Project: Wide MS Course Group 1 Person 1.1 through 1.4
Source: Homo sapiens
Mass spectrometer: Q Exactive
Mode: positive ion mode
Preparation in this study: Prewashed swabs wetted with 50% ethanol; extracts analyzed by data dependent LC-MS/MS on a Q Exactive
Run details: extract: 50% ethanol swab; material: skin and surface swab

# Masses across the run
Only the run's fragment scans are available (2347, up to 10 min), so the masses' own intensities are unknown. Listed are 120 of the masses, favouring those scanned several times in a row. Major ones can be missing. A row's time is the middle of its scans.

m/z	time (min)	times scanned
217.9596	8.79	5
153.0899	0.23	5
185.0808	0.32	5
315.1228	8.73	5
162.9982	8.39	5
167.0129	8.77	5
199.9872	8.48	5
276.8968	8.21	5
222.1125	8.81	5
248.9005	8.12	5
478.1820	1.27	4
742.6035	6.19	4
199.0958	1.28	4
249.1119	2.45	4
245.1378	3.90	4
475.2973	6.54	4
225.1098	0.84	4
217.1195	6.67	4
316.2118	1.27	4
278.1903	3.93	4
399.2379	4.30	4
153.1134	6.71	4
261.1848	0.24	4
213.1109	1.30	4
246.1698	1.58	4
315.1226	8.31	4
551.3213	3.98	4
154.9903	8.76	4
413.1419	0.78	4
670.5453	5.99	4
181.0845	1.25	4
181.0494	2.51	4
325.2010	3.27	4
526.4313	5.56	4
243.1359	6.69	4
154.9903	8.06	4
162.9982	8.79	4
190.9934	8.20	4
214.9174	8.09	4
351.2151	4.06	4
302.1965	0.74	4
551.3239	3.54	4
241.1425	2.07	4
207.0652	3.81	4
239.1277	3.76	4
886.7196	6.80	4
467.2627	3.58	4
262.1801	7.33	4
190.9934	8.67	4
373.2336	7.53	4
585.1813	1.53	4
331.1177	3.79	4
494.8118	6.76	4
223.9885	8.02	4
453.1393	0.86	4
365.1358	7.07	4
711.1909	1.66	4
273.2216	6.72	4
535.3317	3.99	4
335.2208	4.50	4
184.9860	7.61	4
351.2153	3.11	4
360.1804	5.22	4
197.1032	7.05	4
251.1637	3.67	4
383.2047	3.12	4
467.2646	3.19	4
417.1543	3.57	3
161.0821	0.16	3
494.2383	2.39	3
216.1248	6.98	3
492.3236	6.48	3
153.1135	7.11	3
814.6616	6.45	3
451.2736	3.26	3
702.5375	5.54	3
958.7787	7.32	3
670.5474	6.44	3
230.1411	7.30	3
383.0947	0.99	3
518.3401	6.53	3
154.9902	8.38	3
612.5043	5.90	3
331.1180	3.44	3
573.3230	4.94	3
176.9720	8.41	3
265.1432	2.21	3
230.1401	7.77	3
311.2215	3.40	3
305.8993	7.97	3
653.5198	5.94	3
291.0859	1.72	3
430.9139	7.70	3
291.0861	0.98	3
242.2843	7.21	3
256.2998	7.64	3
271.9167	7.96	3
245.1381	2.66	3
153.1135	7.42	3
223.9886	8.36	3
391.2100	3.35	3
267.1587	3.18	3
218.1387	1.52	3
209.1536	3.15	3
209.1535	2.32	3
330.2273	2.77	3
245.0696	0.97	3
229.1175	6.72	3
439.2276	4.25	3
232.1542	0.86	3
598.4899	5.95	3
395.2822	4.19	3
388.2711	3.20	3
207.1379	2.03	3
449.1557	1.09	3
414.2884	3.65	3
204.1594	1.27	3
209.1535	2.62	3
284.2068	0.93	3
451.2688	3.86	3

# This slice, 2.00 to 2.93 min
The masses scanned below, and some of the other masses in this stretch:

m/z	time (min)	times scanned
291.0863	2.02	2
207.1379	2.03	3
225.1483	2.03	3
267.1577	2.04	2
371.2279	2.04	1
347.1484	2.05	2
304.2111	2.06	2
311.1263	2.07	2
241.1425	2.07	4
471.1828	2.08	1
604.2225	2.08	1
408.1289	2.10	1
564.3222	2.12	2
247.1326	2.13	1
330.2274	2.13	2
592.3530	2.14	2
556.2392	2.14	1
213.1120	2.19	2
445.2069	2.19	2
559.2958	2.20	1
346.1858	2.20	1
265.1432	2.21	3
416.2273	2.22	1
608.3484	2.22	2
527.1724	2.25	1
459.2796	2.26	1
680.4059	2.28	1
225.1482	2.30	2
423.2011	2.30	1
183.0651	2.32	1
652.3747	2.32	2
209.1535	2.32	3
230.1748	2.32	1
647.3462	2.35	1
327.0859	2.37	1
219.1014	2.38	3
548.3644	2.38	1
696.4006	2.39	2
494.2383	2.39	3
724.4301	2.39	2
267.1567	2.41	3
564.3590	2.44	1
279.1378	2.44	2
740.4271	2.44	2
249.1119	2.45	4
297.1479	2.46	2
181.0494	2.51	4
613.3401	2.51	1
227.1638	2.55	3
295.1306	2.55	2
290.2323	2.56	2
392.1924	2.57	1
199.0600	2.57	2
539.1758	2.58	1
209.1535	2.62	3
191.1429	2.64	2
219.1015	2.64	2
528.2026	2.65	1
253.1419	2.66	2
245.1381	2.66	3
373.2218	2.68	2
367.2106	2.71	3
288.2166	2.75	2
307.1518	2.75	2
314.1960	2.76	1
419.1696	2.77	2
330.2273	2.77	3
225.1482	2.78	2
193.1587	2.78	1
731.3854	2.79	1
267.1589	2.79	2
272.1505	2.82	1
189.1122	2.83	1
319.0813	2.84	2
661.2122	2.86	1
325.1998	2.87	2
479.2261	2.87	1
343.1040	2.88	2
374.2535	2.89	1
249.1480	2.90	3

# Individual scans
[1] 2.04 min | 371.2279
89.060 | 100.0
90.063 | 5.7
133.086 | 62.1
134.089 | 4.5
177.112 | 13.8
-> Octaethylene glycol, OCCOCCOCCOCCOCCOCCOCCOCCO; C16H34O9, [M+H]+. No standard was run. Confidence 0.92. Likely class: Organooxygen compounds.
Peak assignments: 89.060 = C4H9O2+ (piece *CCOCCO) | 133.086 = C6H13O3+ (piece *CCOCCOCCO) | 177.112 = C8H17O4+ (piece *CCOCCOCCOCCO)
Structure candidates for C16H34O9 [M+H]+, most likely first: 0.92 Octaethylene glycol, OCCOCCOCCOCCOCCOCCOCCOCCO | 0.08 other

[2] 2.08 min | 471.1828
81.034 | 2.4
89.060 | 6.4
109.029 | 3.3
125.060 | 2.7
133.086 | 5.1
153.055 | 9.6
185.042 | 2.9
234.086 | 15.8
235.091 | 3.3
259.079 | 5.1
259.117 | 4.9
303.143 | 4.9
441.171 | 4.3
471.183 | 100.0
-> Likely formula C20H32O11 ([M+Na]+, ion C20H32NaO11+). Confidence 0.95.
Peak assignments: 81.034 = C5H5O+ | 89.060 = C4H9O2+ | 109.029 = C6H5O2+ | 125.060 = C7H9O2+ | 133.086 = C6H13O3+ | 153.055 = C8H9O3+ | 185.042 = C6H10NaO5+ | 234.086 = C11H15NaO4+• | 259.079 = C9H16NaO7+ | 259.117 = C12H19O6+ | 471.183 = C20H32NaO11+ (precursor)
Structure candidates for C20H32O11 [M+Na]+, most likely first: 0.16 COc1cc(OC(CO)COC2OC(CO)C(O)C(O)C2O)c(OC)cc1CCCO | 0.08 COc1cc(CCCO)cc(OC)c1OC(CO)COC1OC(CO)C(O)C(O)C1O (in silico) | 0.76 other

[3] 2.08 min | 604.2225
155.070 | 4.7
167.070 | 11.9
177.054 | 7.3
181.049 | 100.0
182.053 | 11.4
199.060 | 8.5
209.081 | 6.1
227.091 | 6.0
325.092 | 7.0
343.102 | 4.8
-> Likely formula C26H34O15 ([M+NH4]+, ion C26H38NO15+). Confidence 1.00. Likely class: Tannins.
Peak assignments: 155.070 = C8H11O3+ | 167.070 = C9H11O3+ | 177.054 = C10H9O3+ | 181.049 = C9H9O4+ | 199.060 = C9H11O5+ | 209.081 = C11H13O4+ | 227.091 = C11H15O5+ | 325.092 = C15H17O8+ | 343.102 = C15H19O9+
Structure candidates for C26H34O15 [M+NH4]+, most likely first: 0.45 COc1cc(C(=O)OCC2OC(OC(CO)C(O)c3cc(OC)c(O)c(OC)c3)C(O)C(O)C2O)cc(OC)c1O | 0.10 COc1cc(C(=O)OCC2OC(Oc3c(OC)cc(C(O)C(O)CO)cc3OC)C(O)C(O)C2O)cc(OC)c1O (in silico) | 0.45 other

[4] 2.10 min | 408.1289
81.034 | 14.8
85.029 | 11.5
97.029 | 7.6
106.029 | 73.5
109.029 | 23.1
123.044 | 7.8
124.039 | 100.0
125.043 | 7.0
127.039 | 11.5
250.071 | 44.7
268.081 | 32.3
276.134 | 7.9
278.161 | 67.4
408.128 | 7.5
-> Likely formula C19H21NO9 ([M+H]+, ion C19H22NO9+). Confidence 0.96. Likely class: Organooxygen compounds.
Peak assignments: 81.034 = C5H5O+ | 85.029 = C4H5O2+ | 97.029 = C5H5O2+ | 106.029 = C6H4NO+ | 109.029 = C6H5O2+ | 123.044 = C7H7O2+ | 124.039 = C6H6NO2+ | 127.039 = C6H7O3+ | 250.071 = C12H12NO5+ (C7H10O4 lost) | 268.081 = C12H14NO6+ (C7H8O3 lost) | 408.128 = C19H22NO9+ (precursor)
Structure candidates for C19H21NO9 [M+H]+, most likely first: 0.07 COc1cc(O)ccc1OC1OC(COC(=O)c2cccnc2)C(O)C(O)C1O (in silico) | 0.03 COc1cc(OC2OC(COC(=O)c3cccnc3)C(O)C(O)C2O)ccc1O (in silico) | 0.90 other

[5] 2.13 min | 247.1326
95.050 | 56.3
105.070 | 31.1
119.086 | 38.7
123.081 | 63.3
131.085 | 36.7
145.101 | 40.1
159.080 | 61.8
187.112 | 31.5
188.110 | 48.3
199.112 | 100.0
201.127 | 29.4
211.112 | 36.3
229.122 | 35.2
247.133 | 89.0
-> Ion formula C15H19O3+; adduct and structure open. Confidence 1.00.
Peak assignments: 95.050 = C6H7O+ (C9H12O2 lost) | 105.070 = C8H9+ (C7H10O3 lost) | 119.086 = C9H11+ (C6H8O3 lost) | 131.085 = C10H11+ (C5H8O3 lost) | 145.101 = C11H13+ (C4H6O3 lost) | 159.080 = C11H11O+ (C4H8O2 lost) | 187.112 = C13H15O+ (C2H4O2 lost) | 199.112 = C14H15O+ (CH4O2 lost) | 201.127 = C14H17O+ (CH2O2 lost) | 211.112 = C15H15O+ (2 H2O lost) | 229.122 = C15H17O2+ (H2O lost) | 247.133 = C15H19O3+ (precursor)

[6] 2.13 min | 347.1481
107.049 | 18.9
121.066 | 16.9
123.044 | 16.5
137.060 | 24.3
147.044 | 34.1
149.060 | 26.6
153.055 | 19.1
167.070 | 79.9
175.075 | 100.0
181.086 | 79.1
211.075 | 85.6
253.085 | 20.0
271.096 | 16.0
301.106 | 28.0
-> Ion formula C19H23O6+; adduct and structure open. Confidence 0.99.
Peak assignments: 107.049 = C7H7O+ | 123.044 = C7H7O2+ | 137.060 = C8H9O2+ | 147.044 = C9H7O2+ | 149.060 = C9H9O2+ (C10H14O4 lost) | 153.055 = C8H9O3+ (C11H14O3 lost) | 167.070 = C9H11O3+ (C10H12O3 lost) | 175.075 = C11H11O2+ (C8H12O4 lost) | 181.086 = C10H13O3+ (C9H10O3 lost) | 211.075 = C14H11O2+ (C5H12O4 lost) | 253.085 = C16H13O3+ | 271.096 = C16H15O4+ (C3H8O2 lost) | 301.106 = C17H17O5+ (C2H6O lost)

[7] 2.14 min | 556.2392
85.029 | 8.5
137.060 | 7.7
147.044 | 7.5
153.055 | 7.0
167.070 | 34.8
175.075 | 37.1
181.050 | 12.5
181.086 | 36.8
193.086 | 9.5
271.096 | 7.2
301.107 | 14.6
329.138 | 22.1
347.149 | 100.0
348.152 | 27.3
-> Likely formula C26H34O12 ([M+NH4]+, ion C26H38NO12+). Confidence 0.99. Likely class: 2-arylbenzofuran flavonoids.
Peak assignments: 85.029 = C4H5O2+ | 137.060 = C8H9O2+ | 147.044 = C9H7O2+ | 153.055 = C8H9O3+ | 167.070 = C9H11O3+ | 175.075 = C11H11O2+ | 181.050 = C9H9O4+ | 181.086 = C10H13O3+ | 193.086 = C11H13O3+ | 271.096 = C16H15O4+ | 301.107 = C17H17O5+ | 329.138 = C19H21O5+ | 347.149 = C19H23O6+

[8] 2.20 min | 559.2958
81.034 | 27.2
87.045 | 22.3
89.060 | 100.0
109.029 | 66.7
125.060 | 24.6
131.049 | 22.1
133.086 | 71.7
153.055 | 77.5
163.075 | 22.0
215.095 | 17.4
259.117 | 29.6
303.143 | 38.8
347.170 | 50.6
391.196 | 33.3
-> Low-mass fragments fit 125.060 C7H9O2+, 109.029 C6H5O2+, 89.060 C4H9O2+, 87.045 C4H7O2+, 81.034 C5H5O+. Commonly read as 89.060 (polyethylene glycol unit), though other structures fit.

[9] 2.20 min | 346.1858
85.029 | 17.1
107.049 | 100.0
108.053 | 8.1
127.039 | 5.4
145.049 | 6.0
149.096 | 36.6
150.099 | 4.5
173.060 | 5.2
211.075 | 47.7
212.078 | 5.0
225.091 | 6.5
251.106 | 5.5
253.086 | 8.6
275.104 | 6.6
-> Likely formula C16H24O7 ([M+NH4]+, ion C16H28NO7+). Confidence 0.99.
Peak assignments: 85.029 = C4H5O2+ | 107.049 = C7H7O+ | 127.039 = C6H7O3+ | 145.049 = C6H9O4+ | 149.096 = C10H13O+ (C6H15NO6 lost) | 173.060 = C11H9O2+
Structure candidates for C16H24O7 [M+NH4]+, most likely first: 0.46 Rhododendrin, CC(CCc1ccc(O)cc1)OC1OC(CO)C(O)C(O)C1O | 0.17 CC(O)CCc1ccc(OC2OC(CO)C(O)C(O)C2O)cc1 | 0.37 other

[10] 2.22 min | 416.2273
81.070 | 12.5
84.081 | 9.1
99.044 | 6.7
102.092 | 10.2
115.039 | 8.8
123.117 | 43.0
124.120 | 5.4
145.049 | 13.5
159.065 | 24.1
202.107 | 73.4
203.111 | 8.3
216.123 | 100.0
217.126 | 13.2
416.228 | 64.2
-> Likely formula C20H33NO8 ([M+H]+, ion C20H34NO8+). Confidence 0.96.
Peak assignments: 81.070 = C6H9+ | 84.081 = C5H10N+ | 99.044 = C5H7O2+ | 102.092 = C5H12NO+ | 115.039 = C5H7O3+ | 123.117 = C9H15+ | 145.049 = C6H9O4+ | 159.065 = C7H11O4+ | 202.107 = C9H16NO4+ | 216.123 = C10H18NO4+ | 416.228 = C20H34NO8+ (precursor)

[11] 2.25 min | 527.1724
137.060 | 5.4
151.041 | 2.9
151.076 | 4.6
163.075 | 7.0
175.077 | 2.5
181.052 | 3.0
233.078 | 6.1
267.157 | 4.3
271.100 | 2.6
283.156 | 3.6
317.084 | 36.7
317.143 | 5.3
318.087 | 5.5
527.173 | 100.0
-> Likely formula C22H32O13 ([M+Na]+, ion C22H32NaO13+). Confidence 0.98.
Peak assignments: 137.060 = C8H9O2+ | 151.076 = C9H11O2+ | 163.075 = C10H11O2+ | 233.078 = C11H14NaO4+ | 267.157 = C13H24NaO4+ | 317.084 = C11H18NaO9+ | 527.173 = C22H32NaO13+ (precursor)
Structure candidates for C22H32O13 [M+Na]+, most likely first: 0.18 COc1cc(C=CCO)cc(OC)c1OC1OC(COC2OCC(O)(CO)C2O)C(O)C(O)C1O | 0.82 other

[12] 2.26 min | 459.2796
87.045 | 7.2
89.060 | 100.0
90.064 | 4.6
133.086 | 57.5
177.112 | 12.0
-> decaethylene glycol, OCCOCCOCCOCCOCCOCCOCCOCCOCCOCCO; C20H42O11, [M+H]+. No standard was run. Confidence 0.91. Likely class: Organooxygen compounds.
Peak assignments: 89.060 = C4H9O2+ (piece *CCOCCO) | 133.086 = C6H13O3+ (piece *CCOCCOCCO) | 177.112 = C8H17O4+ (piece *CCOCCOCCOCCO)
Structure candidates for C20H42O11 [M+H]+, most likely first: 0.91 decaethylene glycol, OCCOCCOCCOCCOCCOCCOCCOCCOCCOCCO | 0.09 other

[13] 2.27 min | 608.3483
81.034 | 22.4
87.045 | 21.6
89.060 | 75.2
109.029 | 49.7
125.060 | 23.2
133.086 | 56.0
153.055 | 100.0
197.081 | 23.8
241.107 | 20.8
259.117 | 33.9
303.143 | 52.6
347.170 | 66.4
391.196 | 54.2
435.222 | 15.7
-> Low-mass fragments fit 125.060 C7H9O2+, 109.029 C6H5O2+, 89.060 C4H9O2+, 87.045 C4H7O2+, 81.034 C5H5O+. Commonly read as 89.060 (polyethylene glycol unit), though other structures fit.

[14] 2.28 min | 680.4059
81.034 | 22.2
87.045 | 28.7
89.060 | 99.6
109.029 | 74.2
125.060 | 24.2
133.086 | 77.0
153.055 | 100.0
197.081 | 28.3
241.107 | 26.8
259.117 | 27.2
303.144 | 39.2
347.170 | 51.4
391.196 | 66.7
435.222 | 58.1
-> Low-mass fragments fit 133.086 C6H13O3+, 125.060 C7H9O2+, 109.029 C6H5O2+, 89.060 C4H9O2+, 87.045 C4H7O2+, 81.034 C5H5O+. Commonly read as 133.086 (polyethylene glycol unit), 89.060 (polyethylene glycol unit), though other structures fit.

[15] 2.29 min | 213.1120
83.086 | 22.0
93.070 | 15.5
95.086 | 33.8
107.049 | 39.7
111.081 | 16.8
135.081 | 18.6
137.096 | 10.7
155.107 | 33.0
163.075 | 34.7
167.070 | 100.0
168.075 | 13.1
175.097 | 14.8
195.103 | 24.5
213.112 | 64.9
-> Ion formula C11H17O4+; adduct and structure open. Confidence 1.00. Likely class: Phenols.
Peak assignments: 83.086 = C6H11+ (C5H6O4 lost) | 93.070 = C7H9+ (C4H8O4 lost) | 95.086 = C7H11+ (C4H6O4 lost) | 107.049 = C7H7O+ (C4H10O3 lost) | 111.081 = C7H11O+ (C4H6O3 lost) | 137.096 = C9H13O+ (C2H4O3 lost) | 155.107 = C9H15O2+ (C2H2O2 lost) | 163.075 = C10H11O2+ | 167.070 = C9H11O3+ (C2H6O lost) | 175.097 = C8H15O4+ (C3H2 lost) | 213.112 = C11H17O4+ (precursor)

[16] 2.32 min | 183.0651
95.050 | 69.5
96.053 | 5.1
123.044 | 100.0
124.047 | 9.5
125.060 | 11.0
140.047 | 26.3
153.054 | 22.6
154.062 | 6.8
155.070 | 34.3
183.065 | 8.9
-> Likely formula C9H10O4 ([M+H]+, ion C9H11O4+). Confidence 0.98.
Peak assignments: 95.050 = C6H7O+ (C3H4O3 lost) | 123.044 = C7H7O2+ (C2H4O2 lost) | 125.060 = C7H9O2+ (C2H2O2 lost) | 140.047 = C7H8O3+• | 153.054 = C8H9O3+ (CH2O lost) | 155.070 = C8H11O3+ (CO lost) | 183.065 = C9H11O4+ (precursor)
Structure candidates for C9H10O4 [M+H]+, most likely first: 0.29 Syringaldehyde, COc1cc(C=O)cc(OC)c1O | 0.03 5-hydroxy-2,4-dimethoxybenzaldehyde, COc1cc(OC)c(C=O)cc1O | 0.03 4-hydroxy-2,5-dimethoxybenzaldehyde, COc1cc(C=O)c(OC)cc1O | 0.65 other

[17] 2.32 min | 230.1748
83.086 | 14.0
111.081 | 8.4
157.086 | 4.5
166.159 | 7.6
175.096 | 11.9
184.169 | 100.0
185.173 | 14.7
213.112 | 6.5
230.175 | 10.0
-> Likely formula C12H23NO3 ([M+H]+, ion C12H24NO3+). Confidence 0.98. Likely class: Carboxylic acids and derivatives.
Peak assignments: 83.086 = C6H11+ (C6H13NO3 lost) | 111.081 = C7H11O+ (C5H13NO2 lost) | 157.086 = C8H13O3+ (C4H11N lost) | 166.159 = C11H20N+ (CH2O2 + H2O lost) | 184.169 = C11H22NO+ (CH2O2 lost) | 230.175 = C12H24NO3+ (precursor)

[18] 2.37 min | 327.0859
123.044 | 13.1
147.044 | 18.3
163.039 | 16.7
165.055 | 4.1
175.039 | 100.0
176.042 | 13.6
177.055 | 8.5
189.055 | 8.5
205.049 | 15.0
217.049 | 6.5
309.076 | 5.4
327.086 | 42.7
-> Ion formula C18H15O6+; adduct and structure open. Confidence 1.00. Likely class: Flavonoids.
Peak assignments: 123.044 = C7H7O2+ | 147.044 = C9H7O2+ (C9H8O4 lost) | 163.039 = C9H7O3+ (C9H8O3 lost) | 165.055 = C9H9O3+ (C9H6O3 lost) | 175.039 = C10H7O3+ (C8H8O3 lost) | 177.055 = C10H9O3+ (C8H6O3 lost) | 189.055 = C11H9O3+ (C7H6O3 lost) | 205.049 = C11H9O4+ (C7H6O2 lost) | 217.049 = C12H9O4+ (C6H6O2 lost) | 309.076 = C18H13O5+ (H2O lost) | 327.086 = C18H15O6+ (precursor)

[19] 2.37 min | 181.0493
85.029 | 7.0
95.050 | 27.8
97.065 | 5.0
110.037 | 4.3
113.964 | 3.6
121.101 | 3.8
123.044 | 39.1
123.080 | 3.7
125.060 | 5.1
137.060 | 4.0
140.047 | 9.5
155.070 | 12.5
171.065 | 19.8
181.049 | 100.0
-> Ion formula C9H9O4+; adduct and structure open. May be an in-source fragment. Confidence 1.00.
Peak assignments: 85.029 = C4H5O2+ (C5H4O2 lost) | 95.050 = C6H7O+ (C3H2O3 lost) | 97.065 = C6H9O+ (C3O3 lost) | 110.037 = C6H6O2+• | 123.044 = C7H7O2+ (C2H2O2 lost) | 125.060 = C7H9O2+ (C2O2 lost) | 137.060 = C8H9O2+ (CO2 lost) | 140.047 = C7H8O3+• | 181.049 = C9H9O4+ (precursor)

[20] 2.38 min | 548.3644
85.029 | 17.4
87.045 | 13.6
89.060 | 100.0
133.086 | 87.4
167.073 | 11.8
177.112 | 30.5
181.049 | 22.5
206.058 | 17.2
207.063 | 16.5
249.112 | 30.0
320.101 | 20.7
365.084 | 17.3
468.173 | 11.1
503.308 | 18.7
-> Likely formula C24H50O12 ([M+NH4]+, ion C24H54NO12+). Confidence 0.91. Likely class: Organooxygen compounds.
Peak assignments: 85.029 = C4H5O2+ | 87.045 = C4H7O2+ | 89.060 = C4H9O2+ | 133.086 = C6H13O3+ | 167.073 = C12H9N+• | 177.112 = C8H17O4+ | 181.049 = C9H9O4+ | 206.058 = C11H10O4+• | 249.112 = C14H17O4+ | 503.308 = C22H47O12+ (C2H7N lost)

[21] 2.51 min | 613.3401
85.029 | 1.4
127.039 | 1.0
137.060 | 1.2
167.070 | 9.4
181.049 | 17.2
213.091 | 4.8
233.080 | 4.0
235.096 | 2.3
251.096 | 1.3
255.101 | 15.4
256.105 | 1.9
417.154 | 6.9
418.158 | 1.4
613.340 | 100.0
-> HO-PEG13-OH, OCCOCCOCCOCCOCCOCCOCCOCCOCCOCCOCCOCCOCCO; C26H54O14, [M+Na]+. No standard was run. Confidence 0.91. Likely class: Organooxygen compounds. Another ion of the same compound would help confirm this.
Peak assignments: 85.029 = C4H5O2+ | 127.039 = C6H7O3+ | 137.060 = C8H9O2+ | 167.070 = C9H11O3+ | 181.049 = C9H9O4+ | 213.091 = C14H13O2+ | 233.080 = C13H13O4+ | 235.096 = C13H15O4+ | 255.101 = C16H15O3+ | 613.340 = C26H54NaO14+ (precursor)

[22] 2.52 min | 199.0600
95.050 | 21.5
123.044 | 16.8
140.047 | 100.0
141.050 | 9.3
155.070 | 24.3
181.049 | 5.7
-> [M+H]+, C9H10O5, COc1cc(C(=O)O)cc(OC)c1O, Syringic acid [level 2]. Class: Benzenoids / Benzene and substituted derivatives.
Peak assignments: 95.050 = C6H7O+ (C3H4O4 lost) | 123.044 = C7H7O2+ (C2H4O3 lost) | 140.047 = C7H8O3+• | 155.070 = C8H11O3+ (CO2 lost) | 181.049 = C9H9O4+ (H2O lost)

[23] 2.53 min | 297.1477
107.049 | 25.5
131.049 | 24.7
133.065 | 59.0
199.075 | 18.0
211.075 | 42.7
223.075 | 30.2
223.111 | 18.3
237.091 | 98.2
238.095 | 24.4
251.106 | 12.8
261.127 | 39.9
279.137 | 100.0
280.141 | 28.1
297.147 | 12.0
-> Likely formula C19H20O3 ([M+H]+, ion C19H21O3+). Confidence 0.98.
Peak assignments: 107.049 = C7H7O+ (C12H14O2 lost) | 131.049 = C9H7O+ (C10H14O2 lost) | 133.065 = C9H9O+ (C10H12O2 lost) | 199.075 = C13H11O2+ (C6H10O lost) | 211.075 = C14H11O2+ (C5H10O lost) | 223.075 = C15H11O2+ (C4H10O lost) | 237.091 = C16H13O2+ (C3H8O lost) | 261.127 = C19H17O+ (2 H2O lost) | 279.137 = C19H19O2+ (H2O lost) | 297.147 = C19H21O3+ (precursor)

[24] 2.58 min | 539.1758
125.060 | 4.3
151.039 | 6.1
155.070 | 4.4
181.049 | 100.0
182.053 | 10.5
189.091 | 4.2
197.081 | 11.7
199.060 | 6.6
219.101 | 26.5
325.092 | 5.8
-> Likely formula C25H30O13 ([M+H]+, ion C25H31O13+). Confidence 0.99. Likely class: Tannins.
Peak assignments: 125.060 = C7H9O2+ | 151.039 = C8H7O3+ | 155.070 = C8H11O3+ | 181.049 = C9H9O4+ | 189.091 = C12H13O2+ | 197.081 = C10H13O4+ | 199.060 = C9H11O5+ | 219.101 = C13H15O3+ | 325.092 = C15H17O8+
Structure candidates for C25H30O13 [M+H]+, most likely first: 0.09 COc1cc(C(=O)CCO)ccc1OC1OC(COC(=O)c2cc(OC)c(O)c(OC)c2)C(O)C(O)C1O (in silico) | 0.03 COc1cc(C(=O)CCOC2OC(COC(=O)c3cc(OC)c(O)c(OC)c3)C(O)C(O)C2O)ccc1O (in silico) | 0.88 other

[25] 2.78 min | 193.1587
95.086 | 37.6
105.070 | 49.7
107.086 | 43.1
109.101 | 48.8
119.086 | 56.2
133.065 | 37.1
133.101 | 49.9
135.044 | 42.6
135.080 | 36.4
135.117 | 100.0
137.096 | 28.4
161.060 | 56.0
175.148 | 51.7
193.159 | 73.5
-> Likely formula C13H20O ([M+H]+, ion C13H21O+). Confidence 0.85.
Peak assignments: 95.086 = C7H11+ (C6H10O lost) | 105.070 = C8H9+ (C5H12O lost) | 107.086 = C8H11+ (C5H10O lost) | 109.101 = C8H13+ (C5H8O lost) | 119.086 = C9H11+ (C4H10O lost) | 133.101 = C10H13+ (C3H8O lost) | 135.117 = C10H15+ (C3H6O lost) | 137.096 = C9H13O+ (C4H8 lost) | 175.148 = C13H19+ (H2O lost) | 193.159 = C13H21O+ (precursor)
Structure candidates for C13H20O [M+H]+, most likely first: 0.39 Ionone, CC(=O)C=CC1C(C)=CCCC1(C)C | 0.07 pseudoionone, CC(=O)C=CC=C(C)CCC=C(C)C | 0.54 other

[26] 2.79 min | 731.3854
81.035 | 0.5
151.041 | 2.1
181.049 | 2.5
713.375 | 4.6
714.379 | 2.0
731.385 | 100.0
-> Formula only (level 4): C39H48F2N8O4, [M+H]+.
Peak assignments: 81.035 = C2H6FO2+ | 181.049 = C9H9O4+ | 713.375 = C39H47F2N8O3+ (H2O lost) | 731.385 = C39H49F2N8O4+ (precursor)

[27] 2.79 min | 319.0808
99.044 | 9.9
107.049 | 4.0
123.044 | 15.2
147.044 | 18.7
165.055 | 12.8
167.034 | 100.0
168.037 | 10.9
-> Likely formula C16H14O7 ([M+H]+, ion C16H15O7+). Confidence 0.99. Likely class: Flavonoids.
Peak assignments: 99.044 = C5H7O2+ | 107.049 = C7H7O+ | 123.044 = C7H7O2+ (C9H8O5 lost) | 147.044 = C9H7O2+ (C7H8O5 lost) | 165.055 = C9H9O3+ (C7H6O4 lost) | 167.034 = C8H7O4+ (C8H8O3 lost)
Structure candidates for C16H14O7 [M+H]+, most likely first: 0.09 O=Cc1c(O)cc(O)c2c1OC(c1ccc(O)c(O)c1)C(O)C2 | 0.08 O=Cc1c(O)cc2c(c1O)CC(O)C(c1ccc(O)c(O)c1)O2 | 0.83 other

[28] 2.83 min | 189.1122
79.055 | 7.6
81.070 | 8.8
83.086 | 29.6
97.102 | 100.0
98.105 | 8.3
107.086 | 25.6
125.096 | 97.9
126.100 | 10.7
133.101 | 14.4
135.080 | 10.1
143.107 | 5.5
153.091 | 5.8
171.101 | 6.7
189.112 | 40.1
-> Likely formula C9H16O4 ([M+H]+, ion C9H17O4+). Confidence 0.95. Likely class: Fatty Acyls.
Peak assignments: 79.055 = C6H7+ | 81.070 = C6H9+ (C3H8O4 lost) | 83.086 = C6H11+ (C3H6O4 lost) | 97.102 = C7H13+ (C2H4O4 lost) | 107.086 = C8H11+ | 143.107 = C8H15O2+ (CH2O2 lost) | 153.091 = C9H13O2+ (2 H2O lost) | 171.101 = C9H15O3+ (H2O lost) | 189.112 = C9H17O4+ (precursor)
Structure candidates for C9H16O4 [M+H]+, most likely first: 0.49 Azelaic acid, O=C(O)CCCCCCCC(=O)O | 0.03 3-ethylheptanedioic acid, CCC(CCCC(=O)O)CC(=O)O | 0.03 3,4-dimethylheptanedioic acid, CC(CCC(=O)O)C(C)CC(=O)O | 0.45 other

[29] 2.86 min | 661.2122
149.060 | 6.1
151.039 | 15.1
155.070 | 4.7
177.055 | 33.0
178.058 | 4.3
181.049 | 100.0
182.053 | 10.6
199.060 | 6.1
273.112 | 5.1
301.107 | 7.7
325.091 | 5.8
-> Ion formula C32H37O15+; adduct and structure open. Confidence 0.98.
Peak assignments: 149.060 = C9H9O2+ | 151.039 = C8H7O3+ | 155.070 = C8H11O3+ | 177.055 = C10H9O3+ | 181.049 = C9H9O4+ | 199.060 = C9H11O5+ | 273.112 = C16H17O4+ | 301.107 = C17H17O5+ | 325.091 = C15H17O8+

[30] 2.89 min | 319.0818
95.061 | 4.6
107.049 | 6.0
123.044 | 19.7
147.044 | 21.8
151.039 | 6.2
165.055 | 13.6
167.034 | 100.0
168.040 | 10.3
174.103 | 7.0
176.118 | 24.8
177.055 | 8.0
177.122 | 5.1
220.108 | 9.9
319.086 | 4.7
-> Likely formula C16H14O7 ([M+H]+, ion C16H15O7+). Confidence 0.99.
Peak assignments: 107.049 = C7H7O+ | 123.044 = C7H7O2+ (C9H8O5 lost) | 147.044 = C9H7O2+ (C7H8O5 lost) | 151.039 = C8H7O3+ (C8H8O4 lost) | 165.055 = C9H9O3+ (C7H6O4 lost) | 167.034 = C8H7O4+ (C8H8O3 lost) | 177.055 = C10H9O3+ (C6H6O4 lost)

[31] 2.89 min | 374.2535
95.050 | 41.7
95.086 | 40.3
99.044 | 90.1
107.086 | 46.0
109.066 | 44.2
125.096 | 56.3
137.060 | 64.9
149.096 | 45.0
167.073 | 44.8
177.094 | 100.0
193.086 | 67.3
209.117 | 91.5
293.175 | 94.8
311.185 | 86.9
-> Best ion formula, uncertain: C19H36NO6+. Confidence 0.86.
Peak assignments: 95.050 = C6H7O+ | 95.086 = C7H11+ | 99.044 = C5H7O2+ | 107.086 = C8H11+ | 137.060 = C8H9O2+ | 149.096 = C10H13O+ | 167.073 = C12H9N+• | 193.086 = C11H13O3+ | 293.175 = C17H25O4+ | 311.185 = C17H27O5+

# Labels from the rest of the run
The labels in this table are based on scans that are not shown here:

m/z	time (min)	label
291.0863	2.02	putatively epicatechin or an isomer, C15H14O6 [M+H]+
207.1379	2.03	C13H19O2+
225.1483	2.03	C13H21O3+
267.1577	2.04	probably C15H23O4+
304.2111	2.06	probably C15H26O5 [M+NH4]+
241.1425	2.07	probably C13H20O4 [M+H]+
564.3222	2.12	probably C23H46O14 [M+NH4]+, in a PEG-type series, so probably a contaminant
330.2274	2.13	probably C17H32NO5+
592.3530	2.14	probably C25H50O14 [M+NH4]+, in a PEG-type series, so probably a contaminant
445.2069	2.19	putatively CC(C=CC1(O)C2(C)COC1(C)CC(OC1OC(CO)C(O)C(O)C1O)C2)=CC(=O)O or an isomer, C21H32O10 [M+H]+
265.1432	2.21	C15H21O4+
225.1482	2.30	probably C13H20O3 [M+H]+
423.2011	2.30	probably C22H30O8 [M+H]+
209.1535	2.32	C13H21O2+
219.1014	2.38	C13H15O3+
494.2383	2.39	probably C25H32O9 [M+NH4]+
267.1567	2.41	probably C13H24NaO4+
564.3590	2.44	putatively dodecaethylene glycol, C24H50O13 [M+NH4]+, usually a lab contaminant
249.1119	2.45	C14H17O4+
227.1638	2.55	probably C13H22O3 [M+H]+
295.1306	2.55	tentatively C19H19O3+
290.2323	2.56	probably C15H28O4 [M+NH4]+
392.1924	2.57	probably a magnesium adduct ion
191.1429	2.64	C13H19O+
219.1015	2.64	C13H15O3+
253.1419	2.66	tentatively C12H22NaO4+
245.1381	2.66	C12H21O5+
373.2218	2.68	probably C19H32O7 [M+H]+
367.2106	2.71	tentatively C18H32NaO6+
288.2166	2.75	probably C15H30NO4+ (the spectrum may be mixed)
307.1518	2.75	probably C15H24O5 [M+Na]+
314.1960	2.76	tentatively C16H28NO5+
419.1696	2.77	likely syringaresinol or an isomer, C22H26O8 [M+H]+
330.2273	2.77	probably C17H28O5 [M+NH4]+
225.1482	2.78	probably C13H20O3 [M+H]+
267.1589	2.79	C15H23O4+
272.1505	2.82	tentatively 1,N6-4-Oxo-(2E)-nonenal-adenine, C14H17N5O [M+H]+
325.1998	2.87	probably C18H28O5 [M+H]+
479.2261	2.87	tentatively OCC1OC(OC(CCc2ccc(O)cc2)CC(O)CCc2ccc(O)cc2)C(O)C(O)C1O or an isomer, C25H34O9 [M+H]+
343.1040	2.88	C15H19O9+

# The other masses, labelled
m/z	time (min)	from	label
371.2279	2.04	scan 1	Octaethylene glycol, C16H34O9 [M+H]+, usually a lab contaminant
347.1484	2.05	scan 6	C19H23O6+
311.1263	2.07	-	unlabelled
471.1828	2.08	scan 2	probably C20H32O11 [M+Na]+
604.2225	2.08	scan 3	probably C26H34O15 [M+NH4]+
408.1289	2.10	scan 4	probably C19H21NO9 [M+H]+
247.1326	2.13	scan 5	C15H19O3+
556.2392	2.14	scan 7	probably C26H34O12 [M+NH4]+
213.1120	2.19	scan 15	C11H17O4+
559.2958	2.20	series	probably a PEG-type polymer or detergent, one of a series 44.026 Da apart in neutral mass
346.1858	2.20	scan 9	probably C16H24O7 [M+NH4]+
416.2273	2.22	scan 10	probably C20H33NO8 [M+H]+
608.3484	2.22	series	probably a PEG-type polymer or detergent, one of a series 44.026 Da apart in neutral mass
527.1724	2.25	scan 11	probably C22H32O13 [M+Na]+
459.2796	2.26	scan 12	decaethylene glycol, C20H42O11 [M+H]+, usually a lab contaminant
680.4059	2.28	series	probably a PEG-type polymer or detergent, one of a series 44.026 Da apart in neutral mass
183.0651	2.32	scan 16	probably C9H10O4 [M+H]+
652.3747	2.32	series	probably a PEG-type polymer or detergent, one of a series 44.026 Da apart in neutral mass
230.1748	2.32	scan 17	probably C12H23NO3 [M+H]+
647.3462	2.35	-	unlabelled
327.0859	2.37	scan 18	C18H15O6+
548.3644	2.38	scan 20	probably C24H50O12 [M+NH4]+, in a PEG-type series, so probably a contaminant
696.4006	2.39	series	probably a PEG-type polymer or detergent, one of a series 44.026 Da apart in neutral mass
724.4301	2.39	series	probably a PEG-type polymer or detergent, one of a series 44.026 Da apart in neutral mass
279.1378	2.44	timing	probably [M+H-H2O]+ of the molecule that gives 297.1479 (C19H20O3)
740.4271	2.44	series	probably a PEG-type polymer or detergent, one of a series 44.026 Da apart in neutral mass
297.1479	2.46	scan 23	probably C19H20O3 [M+H]+
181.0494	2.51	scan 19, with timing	probably [M+H-H2O]+ of the molecule that gives 199.0600 (putatively Syringic acid)
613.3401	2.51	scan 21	likely HO-PEG13-OH, C26H54O14 [M+Na]+, usually a lab contaminant
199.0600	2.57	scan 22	putatively Syringic acid, C9H10O5 [M+H]+
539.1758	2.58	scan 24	probably C25H30O13 [M+H]+
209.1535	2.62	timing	probably [M+H-H2O]+ of the molecule that gives 227.1638 (C13H22O3)
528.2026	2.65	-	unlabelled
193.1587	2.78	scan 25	probably C13H20O [M+H]+
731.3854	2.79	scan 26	probably C39H48F2N8O4 [M+H]+
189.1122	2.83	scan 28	probably C9H16O4 [M+H]+
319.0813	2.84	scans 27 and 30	probably C16H14O7 [M+H]+
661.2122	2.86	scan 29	C32H37O15+
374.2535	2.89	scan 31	tentatively C19H36NO6+
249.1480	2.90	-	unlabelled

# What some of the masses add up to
- At 2.46 min, 2 masses probably come from one molecule, C19H20O3: 297.1479 [M+H]+ and 279.1378 [M+H-H2O]+.
- At 2.55 min, 2 masses probably come from one molecule, C13H22O3: 227.1638 [M+H]+ and 209.1535 [M+H-H2O]+.
- At 2.57 min, 2 masses probably come from one molecule, putatively Syringic acid (C9H10O5): 199.0600 [M+H]+ and 181.0494 [M+H-H2O]+.